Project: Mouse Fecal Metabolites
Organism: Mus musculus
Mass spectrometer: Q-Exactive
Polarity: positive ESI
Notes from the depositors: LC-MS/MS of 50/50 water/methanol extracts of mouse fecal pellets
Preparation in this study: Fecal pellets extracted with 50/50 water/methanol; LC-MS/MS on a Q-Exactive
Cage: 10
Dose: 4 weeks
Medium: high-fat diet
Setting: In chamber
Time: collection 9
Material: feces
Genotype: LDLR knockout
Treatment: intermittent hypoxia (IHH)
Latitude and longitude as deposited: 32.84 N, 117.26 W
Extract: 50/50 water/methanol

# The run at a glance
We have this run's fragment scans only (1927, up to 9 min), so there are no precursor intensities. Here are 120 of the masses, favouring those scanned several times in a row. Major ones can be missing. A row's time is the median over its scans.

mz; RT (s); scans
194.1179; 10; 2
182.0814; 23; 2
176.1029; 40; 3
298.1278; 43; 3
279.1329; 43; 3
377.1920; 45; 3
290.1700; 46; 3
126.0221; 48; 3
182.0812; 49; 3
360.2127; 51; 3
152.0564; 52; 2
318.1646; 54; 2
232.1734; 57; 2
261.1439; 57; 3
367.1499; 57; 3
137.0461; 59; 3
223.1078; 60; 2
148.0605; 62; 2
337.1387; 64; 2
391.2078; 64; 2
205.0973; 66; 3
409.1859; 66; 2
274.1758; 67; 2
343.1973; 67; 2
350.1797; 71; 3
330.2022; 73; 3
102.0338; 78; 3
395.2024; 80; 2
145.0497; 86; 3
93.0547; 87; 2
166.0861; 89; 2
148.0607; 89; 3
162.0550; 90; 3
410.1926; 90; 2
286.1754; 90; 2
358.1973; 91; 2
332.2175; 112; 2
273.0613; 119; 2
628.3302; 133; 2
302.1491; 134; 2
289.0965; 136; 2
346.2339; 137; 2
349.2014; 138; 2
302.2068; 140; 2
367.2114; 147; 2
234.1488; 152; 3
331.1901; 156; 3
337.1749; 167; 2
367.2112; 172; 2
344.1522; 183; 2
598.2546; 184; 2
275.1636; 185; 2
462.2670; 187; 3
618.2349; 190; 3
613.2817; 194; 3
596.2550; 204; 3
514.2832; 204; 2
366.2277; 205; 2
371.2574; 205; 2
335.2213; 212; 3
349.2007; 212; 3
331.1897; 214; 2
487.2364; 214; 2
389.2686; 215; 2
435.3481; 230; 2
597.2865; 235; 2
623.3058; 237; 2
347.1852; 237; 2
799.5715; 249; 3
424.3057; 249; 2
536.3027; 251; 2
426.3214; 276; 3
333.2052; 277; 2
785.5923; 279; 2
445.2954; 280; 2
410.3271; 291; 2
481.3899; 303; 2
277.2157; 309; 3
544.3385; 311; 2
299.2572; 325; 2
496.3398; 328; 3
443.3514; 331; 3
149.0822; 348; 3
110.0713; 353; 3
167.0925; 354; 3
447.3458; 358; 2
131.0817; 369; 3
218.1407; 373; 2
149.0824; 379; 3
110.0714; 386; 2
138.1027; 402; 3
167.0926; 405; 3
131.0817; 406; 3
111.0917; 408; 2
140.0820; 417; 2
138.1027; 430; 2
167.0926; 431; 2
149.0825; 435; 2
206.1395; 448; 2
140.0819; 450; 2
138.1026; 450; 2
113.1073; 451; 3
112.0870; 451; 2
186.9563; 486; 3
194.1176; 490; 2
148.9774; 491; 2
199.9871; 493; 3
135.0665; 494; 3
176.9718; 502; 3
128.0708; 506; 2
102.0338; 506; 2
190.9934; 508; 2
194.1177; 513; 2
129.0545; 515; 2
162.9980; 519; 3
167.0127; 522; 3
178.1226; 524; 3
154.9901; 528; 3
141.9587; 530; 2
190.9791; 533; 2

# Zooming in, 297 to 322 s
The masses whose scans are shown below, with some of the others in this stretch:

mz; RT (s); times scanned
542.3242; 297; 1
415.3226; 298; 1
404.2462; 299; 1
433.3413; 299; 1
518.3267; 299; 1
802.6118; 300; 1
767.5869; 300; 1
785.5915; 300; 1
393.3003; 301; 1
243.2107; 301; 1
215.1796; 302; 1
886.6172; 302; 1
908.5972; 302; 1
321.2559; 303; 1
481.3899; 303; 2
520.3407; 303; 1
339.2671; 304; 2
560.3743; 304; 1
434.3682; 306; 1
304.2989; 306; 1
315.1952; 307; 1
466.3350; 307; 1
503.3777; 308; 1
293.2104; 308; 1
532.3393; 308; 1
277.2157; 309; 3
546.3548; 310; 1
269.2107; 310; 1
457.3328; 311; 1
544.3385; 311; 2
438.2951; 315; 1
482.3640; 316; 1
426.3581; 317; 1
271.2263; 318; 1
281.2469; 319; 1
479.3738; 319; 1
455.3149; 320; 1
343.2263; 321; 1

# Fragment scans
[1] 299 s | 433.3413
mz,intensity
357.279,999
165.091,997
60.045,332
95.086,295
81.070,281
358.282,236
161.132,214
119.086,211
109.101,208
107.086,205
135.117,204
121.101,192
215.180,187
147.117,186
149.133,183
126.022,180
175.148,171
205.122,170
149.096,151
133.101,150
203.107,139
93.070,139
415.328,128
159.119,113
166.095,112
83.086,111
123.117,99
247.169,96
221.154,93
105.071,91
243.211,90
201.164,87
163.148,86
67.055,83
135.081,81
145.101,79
Level 4: C26H44N2O3 | [M+H]+.
Assigned peaks: 60.045: C2H6NO+; 67.055: C5H7+; 81.070: C6H9+; 83.086: C6H11+; 93.070: C7H9+; 95.086: C7H11+; 105.071: C8H9+; 107.086: C8H11+; 109.101: C8H13+; 119.086: C9H11+; 121.101: C9H13+; 123.117: C9H15+; 133.101: C10H13+; 135.081: C9H11O+; 135.117: C10H15+; 145.101: C11H13+; 147.117: C11H15+; 149.096: C10H13O+; 149.133: C11H17+; 161.132: C12H17+; 163.148: C12H19+; 165.091: C10H13O2+; 175.148: C13H19+; 201.164: C15H21+; 203.107: C13H15O2+; 205.122: C13H17O2+; 215.180: C16H23+; 221.154: C14H21O2+; 243.211: C18H27+; 247.169: C16H23O2+; 357.279: C24H37O2+ (loss of C2H8N2O)

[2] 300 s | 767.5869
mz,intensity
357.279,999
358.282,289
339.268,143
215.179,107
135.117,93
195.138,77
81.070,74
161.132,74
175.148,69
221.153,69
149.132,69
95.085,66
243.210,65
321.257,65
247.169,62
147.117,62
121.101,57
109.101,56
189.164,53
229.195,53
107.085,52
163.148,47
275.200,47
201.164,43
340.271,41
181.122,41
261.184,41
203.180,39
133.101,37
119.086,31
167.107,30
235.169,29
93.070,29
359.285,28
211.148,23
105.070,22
Ion formula C48H79O7+; adduct and structure open. This ion alone may not settle the call.
Assigned peaks: 81.070: C6H9+; 95.085: C7H11+; 107.085: C8H11+; 109.101: C8H13+; 121.101: C9H13+; 135.117: C10H15+; 147.117: C11H15+; 149.132: C11H17+; 161.132: C12H17+; 163.148: C12H19+; 175.148: C13H19+; 181.122: C11H17O2+; 189.164: C14H21+; 195.138: C12H19O2+; 201.164: C15H21+; 215.179: C16H23+; 221.153: C14H21O2+; 229.195: C17H25+; 243.210: C18H27+; 247.169: C16H23O2+; 261.184: C17H25O2+; 275.200: C18H27O2+; 321.257: C24H33+; 339.268: C24H35O+; 357.279: C24H37O2+

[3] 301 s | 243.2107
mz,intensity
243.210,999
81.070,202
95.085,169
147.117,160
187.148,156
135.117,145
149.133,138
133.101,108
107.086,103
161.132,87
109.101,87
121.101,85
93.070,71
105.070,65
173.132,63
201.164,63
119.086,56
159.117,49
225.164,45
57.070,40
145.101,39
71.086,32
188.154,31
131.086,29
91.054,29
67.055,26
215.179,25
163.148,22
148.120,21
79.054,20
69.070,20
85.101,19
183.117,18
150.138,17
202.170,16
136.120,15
Ion formula C18H27+; adduct and structure open.
Assigned peaks: 57.070: C4H9+; 67.055: C5H7+; 69.070: C5H9+; 71.086: C5H11+; 79.054: C6H7+; 81.070: C6H9+; 85.101: C6H13+; 91.054: C7H7+; 93.070: C7H9+; 95.085: C7H11+; 105.070: C8H9+; 107.086: C8H11+; 109.101: C8H13+; 119.086: C9H11+; 121.101: C9H13+; 131.086: C10H11+; 133.101: C10H13+; 135.117: C10H15+; 145.101: C11H13+ (loss of C7H14); 147.117: C11H15+ (loss of C7H12); 149.133: C11H17+ (loss of C7H10); 159.117: C12H15+ (loss of C6H12); 161.132: C12H17+ (loss of C6H10); 163.148: C12H19+ (loss of C6H8); 173.132: C13H17+ (loss of C5H10); 187.148: C14H19+ (loss of C4H8); 201.164: C15H21+ (loss of C3H6); 215.179: C16H23+ (loss of C2H4); 243.210: precursor

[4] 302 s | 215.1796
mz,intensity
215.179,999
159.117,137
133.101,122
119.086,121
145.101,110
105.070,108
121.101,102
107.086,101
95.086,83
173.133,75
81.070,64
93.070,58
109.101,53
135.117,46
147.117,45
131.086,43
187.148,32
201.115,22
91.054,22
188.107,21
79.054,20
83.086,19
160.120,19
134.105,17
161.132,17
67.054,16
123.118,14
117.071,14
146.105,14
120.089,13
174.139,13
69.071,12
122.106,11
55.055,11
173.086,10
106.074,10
Ion formula C16H23+; adduct and structure open.
Assigned peaks: 55.055: C4H7+; 67.054: C5H7+; 69.071: C5H9+; 79.054: C6H7+; 81.070: C6H9+; 83.086: C6H11+; 91.054: C7H7+; 93.070: C7H9+; 95.086: C7H11+; 105.070: C8H9+; 107.086: C8H11+; 109.101: C8H13+; 119.086: C9H11+ (loss of C7H12); 121.101: C9H13+ (loss of C7H10); 131.086: C10H11+ (loss of C6H12); 133.101: C10H13+ (loss of C6H10); 135.117: C10H15+ (loss of C6H8); 145.101: C11H13+ (loss of C5H10); 147.117: C11H15+ (loss of C5H8); 159.117: C12H15+ (loss of C4H8); 161.132: C12H17+ (loss of C4H6); 173.133: C13H17+ (loss of C3H6); 187.148: C14H19+ (loss of C2H4); 215.179: precursor

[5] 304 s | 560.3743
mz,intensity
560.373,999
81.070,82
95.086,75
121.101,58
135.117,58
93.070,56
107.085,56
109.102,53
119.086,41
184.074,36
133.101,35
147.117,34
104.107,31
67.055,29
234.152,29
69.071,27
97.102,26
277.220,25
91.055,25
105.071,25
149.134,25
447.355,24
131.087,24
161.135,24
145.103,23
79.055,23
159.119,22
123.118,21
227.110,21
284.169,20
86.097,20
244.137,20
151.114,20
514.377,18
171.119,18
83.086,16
Precursor ion composition C33H54NO4S+; no structure assigned.
Assigned peaks: 67.055: C5H7+; 69.071: C5H9+; 79.055: C6H7+; 81.070: C6H9+; 83.086: C6H11+; 86.097: C5H12N+; 91.055: C7H7+; 93.070: C7H9+; 95.086: C7H11+; 97.102: C7H13+; 104.107: C5H14NO+; 105.071: C8H9+; 107.085: C8H11+; 109.102: C8H13+; 119.086: C9H11+; 121.101: C9H13+; 133.101: C10H13+; 135.117: C10H15+; 147.117: C11H15+; 171.119: C10H19S+; 227.110: C12H19O2S+; 234.152: C11H24NO2S+; 244.137: C12H22NO2S+; 277.220: C15H33O2S+; 284.169: C15H26NO2S+; 447.355: C28H49NOS+•; 560.373: precursor

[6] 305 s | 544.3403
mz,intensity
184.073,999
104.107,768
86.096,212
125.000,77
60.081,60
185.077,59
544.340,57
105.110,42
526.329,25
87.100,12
Level 3: LPC 20:4 | C28H50NO7P | [M+H]+. Double-bond position and branching are not determined.
Assigned peaks: 60.081: C3H10N+; 86.096: C5H12N+; 104.107: C5H14NO+; 125.000: C2H6O4P+; 184.073: C5H15NO4P+; 544.340: precursor

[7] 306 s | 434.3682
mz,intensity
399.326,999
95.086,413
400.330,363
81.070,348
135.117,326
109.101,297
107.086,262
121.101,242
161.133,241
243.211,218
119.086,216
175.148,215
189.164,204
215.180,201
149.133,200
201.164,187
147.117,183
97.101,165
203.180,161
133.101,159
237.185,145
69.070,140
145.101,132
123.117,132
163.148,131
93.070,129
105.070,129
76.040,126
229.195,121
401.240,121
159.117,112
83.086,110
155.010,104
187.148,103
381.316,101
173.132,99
By mass alone: 173.132 C13H17+, 163.148 C12H19+, 161.133 C12H17+, 159.117 C12H15+, 149.133 C11H17+, 147.117 C11H15+, 145.101 C11H13+, 135.117 C10H15+, 133.101 C10H13+, 123.117 C9H15+, 121.101 C9H13+, 119.086 C9H11+, 109.101 C8H13+, 107.086 C8H11+, 105.070 C8H9+, 97.101 C7H13+, 95.086 C7H11+, 93.070 C7H9+, 83.086 C6H11+, 81.070 C6H9+, 76.040 C2H6NO2+, 69.070 C5H9+.

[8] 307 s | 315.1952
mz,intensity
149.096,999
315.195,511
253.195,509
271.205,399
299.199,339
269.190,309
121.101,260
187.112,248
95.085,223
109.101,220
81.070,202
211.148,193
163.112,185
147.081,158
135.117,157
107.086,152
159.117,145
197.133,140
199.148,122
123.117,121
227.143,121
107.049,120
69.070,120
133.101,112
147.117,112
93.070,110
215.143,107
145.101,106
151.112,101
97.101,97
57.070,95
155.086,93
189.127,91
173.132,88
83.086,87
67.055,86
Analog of 7-ethenyl-1,4a,7-trimethyl-6-oxo-2,3,4,8,8a,9,10,10a-octahydrophenanthrene-1-carboxylic acid (C=CC1(C)CC2CCC3C(C)(C(=O)O)CCCC3(C)C2=CC1=O); mass difference -2.0157, -H2. Ion C20H27O3+, neutral C20H26O3. The scaffold is a hypothesis.
Assigned peaks: 67.055: C5H7+; 69.070: C5H9+; 81.070: C6H9+; 93.070: C7H9+; 95.085: C7H11+; 107.049: C7H7O+; 107.086: C8H11+; 109.101: C8H13+; 121.101: C9H13+; 123.117: C9H15+; 133.101: C10H13+; 135.117: C10H15+; 145.101: C11H13+; 147.081: C10H11O+; 147.117: C11H15+; 149.096: C10H13O+; 155.086: C12H11+; 159.117: C12H15+; 163.112: C11H15O+; 173.132: C13H17+; 187.112: C13H15O+; 189.127: C13H17O+; 197.133: C15H17+; 199.148: C15H19+; 215.143: C15H19O+; 253.195: C19H25+ (loss of CH2O3); 269.190: C19H25O+ (loss of CH2O2); 271.205: C19H27O+ (loss of CO2); 315.195: precursor

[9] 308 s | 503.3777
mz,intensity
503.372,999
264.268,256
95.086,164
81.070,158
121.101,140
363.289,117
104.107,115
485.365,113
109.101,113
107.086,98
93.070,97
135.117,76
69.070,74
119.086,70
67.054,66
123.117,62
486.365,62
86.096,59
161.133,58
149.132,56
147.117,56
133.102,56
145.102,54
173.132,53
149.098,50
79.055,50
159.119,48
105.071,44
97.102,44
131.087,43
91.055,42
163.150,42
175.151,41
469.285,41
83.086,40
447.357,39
By mass alone: 161.133 C12H17+, 149.132 C11H17+, 147.117 C11H15+, 145.102 C11H13+, 135.117 C10H15+, 133.102 C10H13+, 123.117 C9H15+, 121.101 C9H13+, 119.086 C9H11+, 109.101 C8H13+, 107.086 C8H11+, 105.071 C8H9+, 104.107 C5H14NO+, 97.102 C7H13+, 95.086 C7H11+, 93.070 C7H9+, 91.055 C7H7+, 86.096 C5H12N+, 83.086 C6H11+, 81.070 C6H9+, 79.055 C6H7+, 69.070 C5H9+, 67.054 C5H7+. Possible markers: 104.107 (choline), 91.055 (benzyl or tropylium), 86.096 (leucine or isoleucine immonium).

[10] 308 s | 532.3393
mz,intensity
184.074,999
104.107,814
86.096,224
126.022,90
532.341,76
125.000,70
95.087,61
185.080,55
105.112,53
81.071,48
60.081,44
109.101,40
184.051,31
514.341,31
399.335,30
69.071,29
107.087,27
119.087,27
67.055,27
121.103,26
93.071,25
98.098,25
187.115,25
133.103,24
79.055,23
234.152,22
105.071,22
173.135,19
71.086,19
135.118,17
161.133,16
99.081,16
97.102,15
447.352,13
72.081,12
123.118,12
lysophosphatidylcholine; LPC 19:3; C27H50NO7P; [M+H]+.
Assigned peaks: 60.081: C3H10N+; 81.071: C6H9+; 86.096: C5H12N+; 95.087: C7H11+; 104.107: C5H14NO+; 125.000: C2H6O4P+; 184.074: C5H15NO4P+; 532.341: precursor

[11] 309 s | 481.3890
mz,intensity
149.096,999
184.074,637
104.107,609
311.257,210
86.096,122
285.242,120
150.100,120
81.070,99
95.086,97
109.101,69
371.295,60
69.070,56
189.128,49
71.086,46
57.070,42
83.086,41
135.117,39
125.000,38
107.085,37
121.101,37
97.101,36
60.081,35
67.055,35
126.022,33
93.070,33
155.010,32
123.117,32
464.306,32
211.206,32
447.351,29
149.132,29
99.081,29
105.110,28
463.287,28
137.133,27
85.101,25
By mass alone: 109.101 C8H13+, 104.107 C5H14NO+, 95.086 C7H11+, 86.096 C5H12N+, 81.070 C6H9+, 69.070 C5H9+. Possible markers: 104.107 (choline).

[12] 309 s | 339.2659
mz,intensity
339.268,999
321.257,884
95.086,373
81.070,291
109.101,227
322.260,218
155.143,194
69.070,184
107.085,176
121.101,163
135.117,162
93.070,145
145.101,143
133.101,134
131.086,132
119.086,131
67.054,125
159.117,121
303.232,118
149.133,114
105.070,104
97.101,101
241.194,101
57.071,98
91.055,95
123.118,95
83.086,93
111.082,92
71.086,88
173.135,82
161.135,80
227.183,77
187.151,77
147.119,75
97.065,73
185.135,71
Ion formula C24H35O+; adduct and structure open. This scan alone may not settle the call.
Assigned peaks: 57.071: C4H9+; 67.054: C5H7+; 69.070: C5H9+; 71.086: C5H11+; 81.070: C6H9+; 83.086: C6H11+; 91.055: C7H7+; 93.070: C7H9+; 95.086: C7H11+; 97.065: C6H9O+; 97.101: C7H13+; 105.070: C8H9+; 107.085: C8H11+; 109.101: C8H13+; 111.082: C7H11O+; 119.086: C9H11+; 121.101: C9H13+; 131.086: C10H11+; 133.101: C10H13+; 135.117: C10H15+; 145.101: C11H13+; 149.133: C11H17+; 155.143: C10H19O+; 159.117: C12H15+; 241.194: C18H25+ (loss of C6H10O); 321.257: C24H33+ (loss of H2O); 339.268: precursor

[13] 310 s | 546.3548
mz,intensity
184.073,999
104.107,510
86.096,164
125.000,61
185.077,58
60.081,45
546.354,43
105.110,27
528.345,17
Level 3: LPC 20:3 | C28H52NO7P | [M+H]+.
Assigned peaks: 60.081: C3H10N+; 86.096: C5H12N+; 104.107: C5H14NO+; 125.000: C2H6O4P+; 184.073: C5H15NO4P+; 546.354: precursor

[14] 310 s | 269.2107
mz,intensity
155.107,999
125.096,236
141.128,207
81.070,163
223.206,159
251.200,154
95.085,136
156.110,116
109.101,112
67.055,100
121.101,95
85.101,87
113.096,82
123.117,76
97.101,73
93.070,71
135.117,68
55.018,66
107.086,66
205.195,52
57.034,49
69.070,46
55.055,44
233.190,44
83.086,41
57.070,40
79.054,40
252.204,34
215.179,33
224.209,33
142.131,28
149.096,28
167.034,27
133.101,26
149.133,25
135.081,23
Ion formula C16H29O3+; adduct and structure open.
Assigned peaks: 55.018: C3H3O+; 55.055: C4H7+; 57.034: C3H5O+; 57.070: C4H9+; 67.055: C5H7+; 69.070: C5H9+; 79.054: C6H7+; 81.070: C6H9+; 83.086: C6H11+; 85.101: C6H13+; 93.070: C7H9+; 95.085: C7H11+; 97.101: C7H13+; 107.086: C8H11+; 109.101: C8H13+; 113.096: C7H13O+; 121.101: C9H13+; 123.117: C9H15+; 125.096: C8H13O+; 135.117: C10H15+; 141.128: C9H17O+; 155.107: C9H15O2+; 205.195: C15H25+ (loss of CH2O2 + H2O); 223.206: C15H27O+ (loss of CH2O2); 233.190: C16H25O+ (loss of 2 H2O); 251.200: C16H27O2+ (loss of H2O)

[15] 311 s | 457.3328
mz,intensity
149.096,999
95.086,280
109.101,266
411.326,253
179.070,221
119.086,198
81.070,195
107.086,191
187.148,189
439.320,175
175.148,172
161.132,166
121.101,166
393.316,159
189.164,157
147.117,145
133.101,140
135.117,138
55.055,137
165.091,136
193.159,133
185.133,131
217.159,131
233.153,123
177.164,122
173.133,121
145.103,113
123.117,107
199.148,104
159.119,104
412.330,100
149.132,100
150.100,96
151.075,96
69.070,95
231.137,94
C29H45O4+; most likely C29H44O4 as [M+H]+. No structure assigned.
Structure candidates for C29H44O4 [M+H]+, most likely first: 30-Norhederagenin, C=C1CCC2(C(=O)O)CCC3(C)C(=CCC4C5(C)CCC(O)C(C)(CO)C5CCC43C)C2C1: 0.11; CC(C)=CCCC1=C2C(CC3(C)C2CC(O)C2C4(C)CCC(O)C(C)C4CCC23C)OC1=O: 0.04; none of these: 0.85
Assigned peaks: 55.055: C4H7+; 69.070: C5H9+; 81.070: C6H9+; 95.086: C7H11+; 107.086: C8H11+; 109.101: C8H13+; 119.086: C9H11+; 121.101: C9H13+; 123.117: C9H15+; 133.101: C10H13+; 135.117: C10H15+; 147.117: C11H15+; 149.096: C10H13O+; 149.132: C11H17+; 151.075: C9H11O2+; 161.132: C12H17+; 165.091: C10H13O2+; 173.133: C13H17+; 175.148: C13H19+; 177.164: C13H21+; 179.070: C10H11O3+; 185.133: C14H17+; 187.148: C14H19+; 189.164: C14H21+; 193.159: C13H21O+; 199.148: C15H19+; 217.159: C15H21O+; 231.137: C15H19O2+; 233.153: C15H21O2+; 393.316: C28H41O+ (loss of CH2O2 + H2O); 411.326: C28H43O2+ (loss of CH2O2); 439.320: C29H43O3+ (loss of H2O)

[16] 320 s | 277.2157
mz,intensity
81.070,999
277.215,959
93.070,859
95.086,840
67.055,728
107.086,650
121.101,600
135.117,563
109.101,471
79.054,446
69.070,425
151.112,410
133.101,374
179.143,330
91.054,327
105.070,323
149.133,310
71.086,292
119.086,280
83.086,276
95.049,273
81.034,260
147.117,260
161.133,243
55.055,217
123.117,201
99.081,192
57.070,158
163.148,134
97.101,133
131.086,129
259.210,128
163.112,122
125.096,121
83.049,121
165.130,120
Ion formula C18H29O2+; adduct and structure open.
Assigned peaks: 55.055: C4H7+; 57.070: C4H9+; 67.055: C5H7+; 69.070: C5H9+; 71.086: C5H11+; 79.054: C6H7+; 81.034: C5H5O+; 81.070: C6H9+; 83.049: C5H7O+; 83.086: C6H11+; 91.054: C7H7+; 93.070: C7H9+; 95.049: C6H7O+; 95.086: C7H11+; 97.101: C7H13+; 99.081: C6H11O+; 105.070: C8H9+; 107.086: C8H11+; 109.101: C8H13+; 119.086: C9H11+; 121.101: C9H13+; 123.117: C9H15+; 125.096: C8H13O+; 131.086: C10H11+; 133.101: C10H13+; 135.117: C10H15+; 147.117: C11H15+; 149.133: C11H17+; 151.112: C10H15O+; 161.133: C12H17+; 163.112: C11H15O+; 163.148: C12H19+; 179.143: C12H19O+ (loss of C6H10O); 277.215: precursor

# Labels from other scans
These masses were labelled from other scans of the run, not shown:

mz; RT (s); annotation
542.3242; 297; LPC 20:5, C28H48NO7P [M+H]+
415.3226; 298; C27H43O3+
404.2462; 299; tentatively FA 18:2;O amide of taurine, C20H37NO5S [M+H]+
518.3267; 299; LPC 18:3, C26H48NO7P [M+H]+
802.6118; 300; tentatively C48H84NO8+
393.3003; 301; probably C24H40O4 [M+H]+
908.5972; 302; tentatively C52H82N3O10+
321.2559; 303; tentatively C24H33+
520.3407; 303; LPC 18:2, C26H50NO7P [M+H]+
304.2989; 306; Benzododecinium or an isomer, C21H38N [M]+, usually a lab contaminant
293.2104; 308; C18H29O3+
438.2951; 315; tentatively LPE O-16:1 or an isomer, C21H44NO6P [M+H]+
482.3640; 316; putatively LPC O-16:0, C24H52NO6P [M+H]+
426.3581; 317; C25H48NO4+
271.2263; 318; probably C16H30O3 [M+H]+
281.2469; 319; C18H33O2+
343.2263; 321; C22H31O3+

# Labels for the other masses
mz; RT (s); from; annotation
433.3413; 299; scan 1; probably C26H44N2O3 [M+H]+
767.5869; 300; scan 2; probably C48H79O7+
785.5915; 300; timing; probably [2M+H]+ of the molecule that gives 393.3003 (C24H40O4)
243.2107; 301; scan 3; C18H27+
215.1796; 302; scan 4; C16H23+
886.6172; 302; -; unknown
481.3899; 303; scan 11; unknown
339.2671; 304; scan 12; probably C24H35O+
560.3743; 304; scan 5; C33H54NO4S+
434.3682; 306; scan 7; unknown
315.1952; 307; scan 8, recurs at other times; C20H27O3+ (perhaps background, or a peak's tail)
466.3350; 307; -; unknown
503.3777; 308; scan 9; unknown
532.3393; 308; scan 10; LPC 19:3, C27H50NO7P [M+H]+
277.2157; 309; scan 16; C18H29O2+
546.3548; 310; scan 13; LPC 20:3, C28H52NO7P [M+H]+
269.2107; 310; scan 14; C16H29O3+
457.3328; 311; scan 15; probably C29H44O4 [M+H]+
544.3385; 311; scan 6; LPC 20:4, C28H50NO7P [M+H]+
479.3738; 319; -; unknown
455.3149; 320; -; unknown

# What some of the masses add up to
- At 301 s, 2 masses probably come from one molecule, C24H40O4: 393.3003 [M+H]+ and 785.5915 [2M+H]+.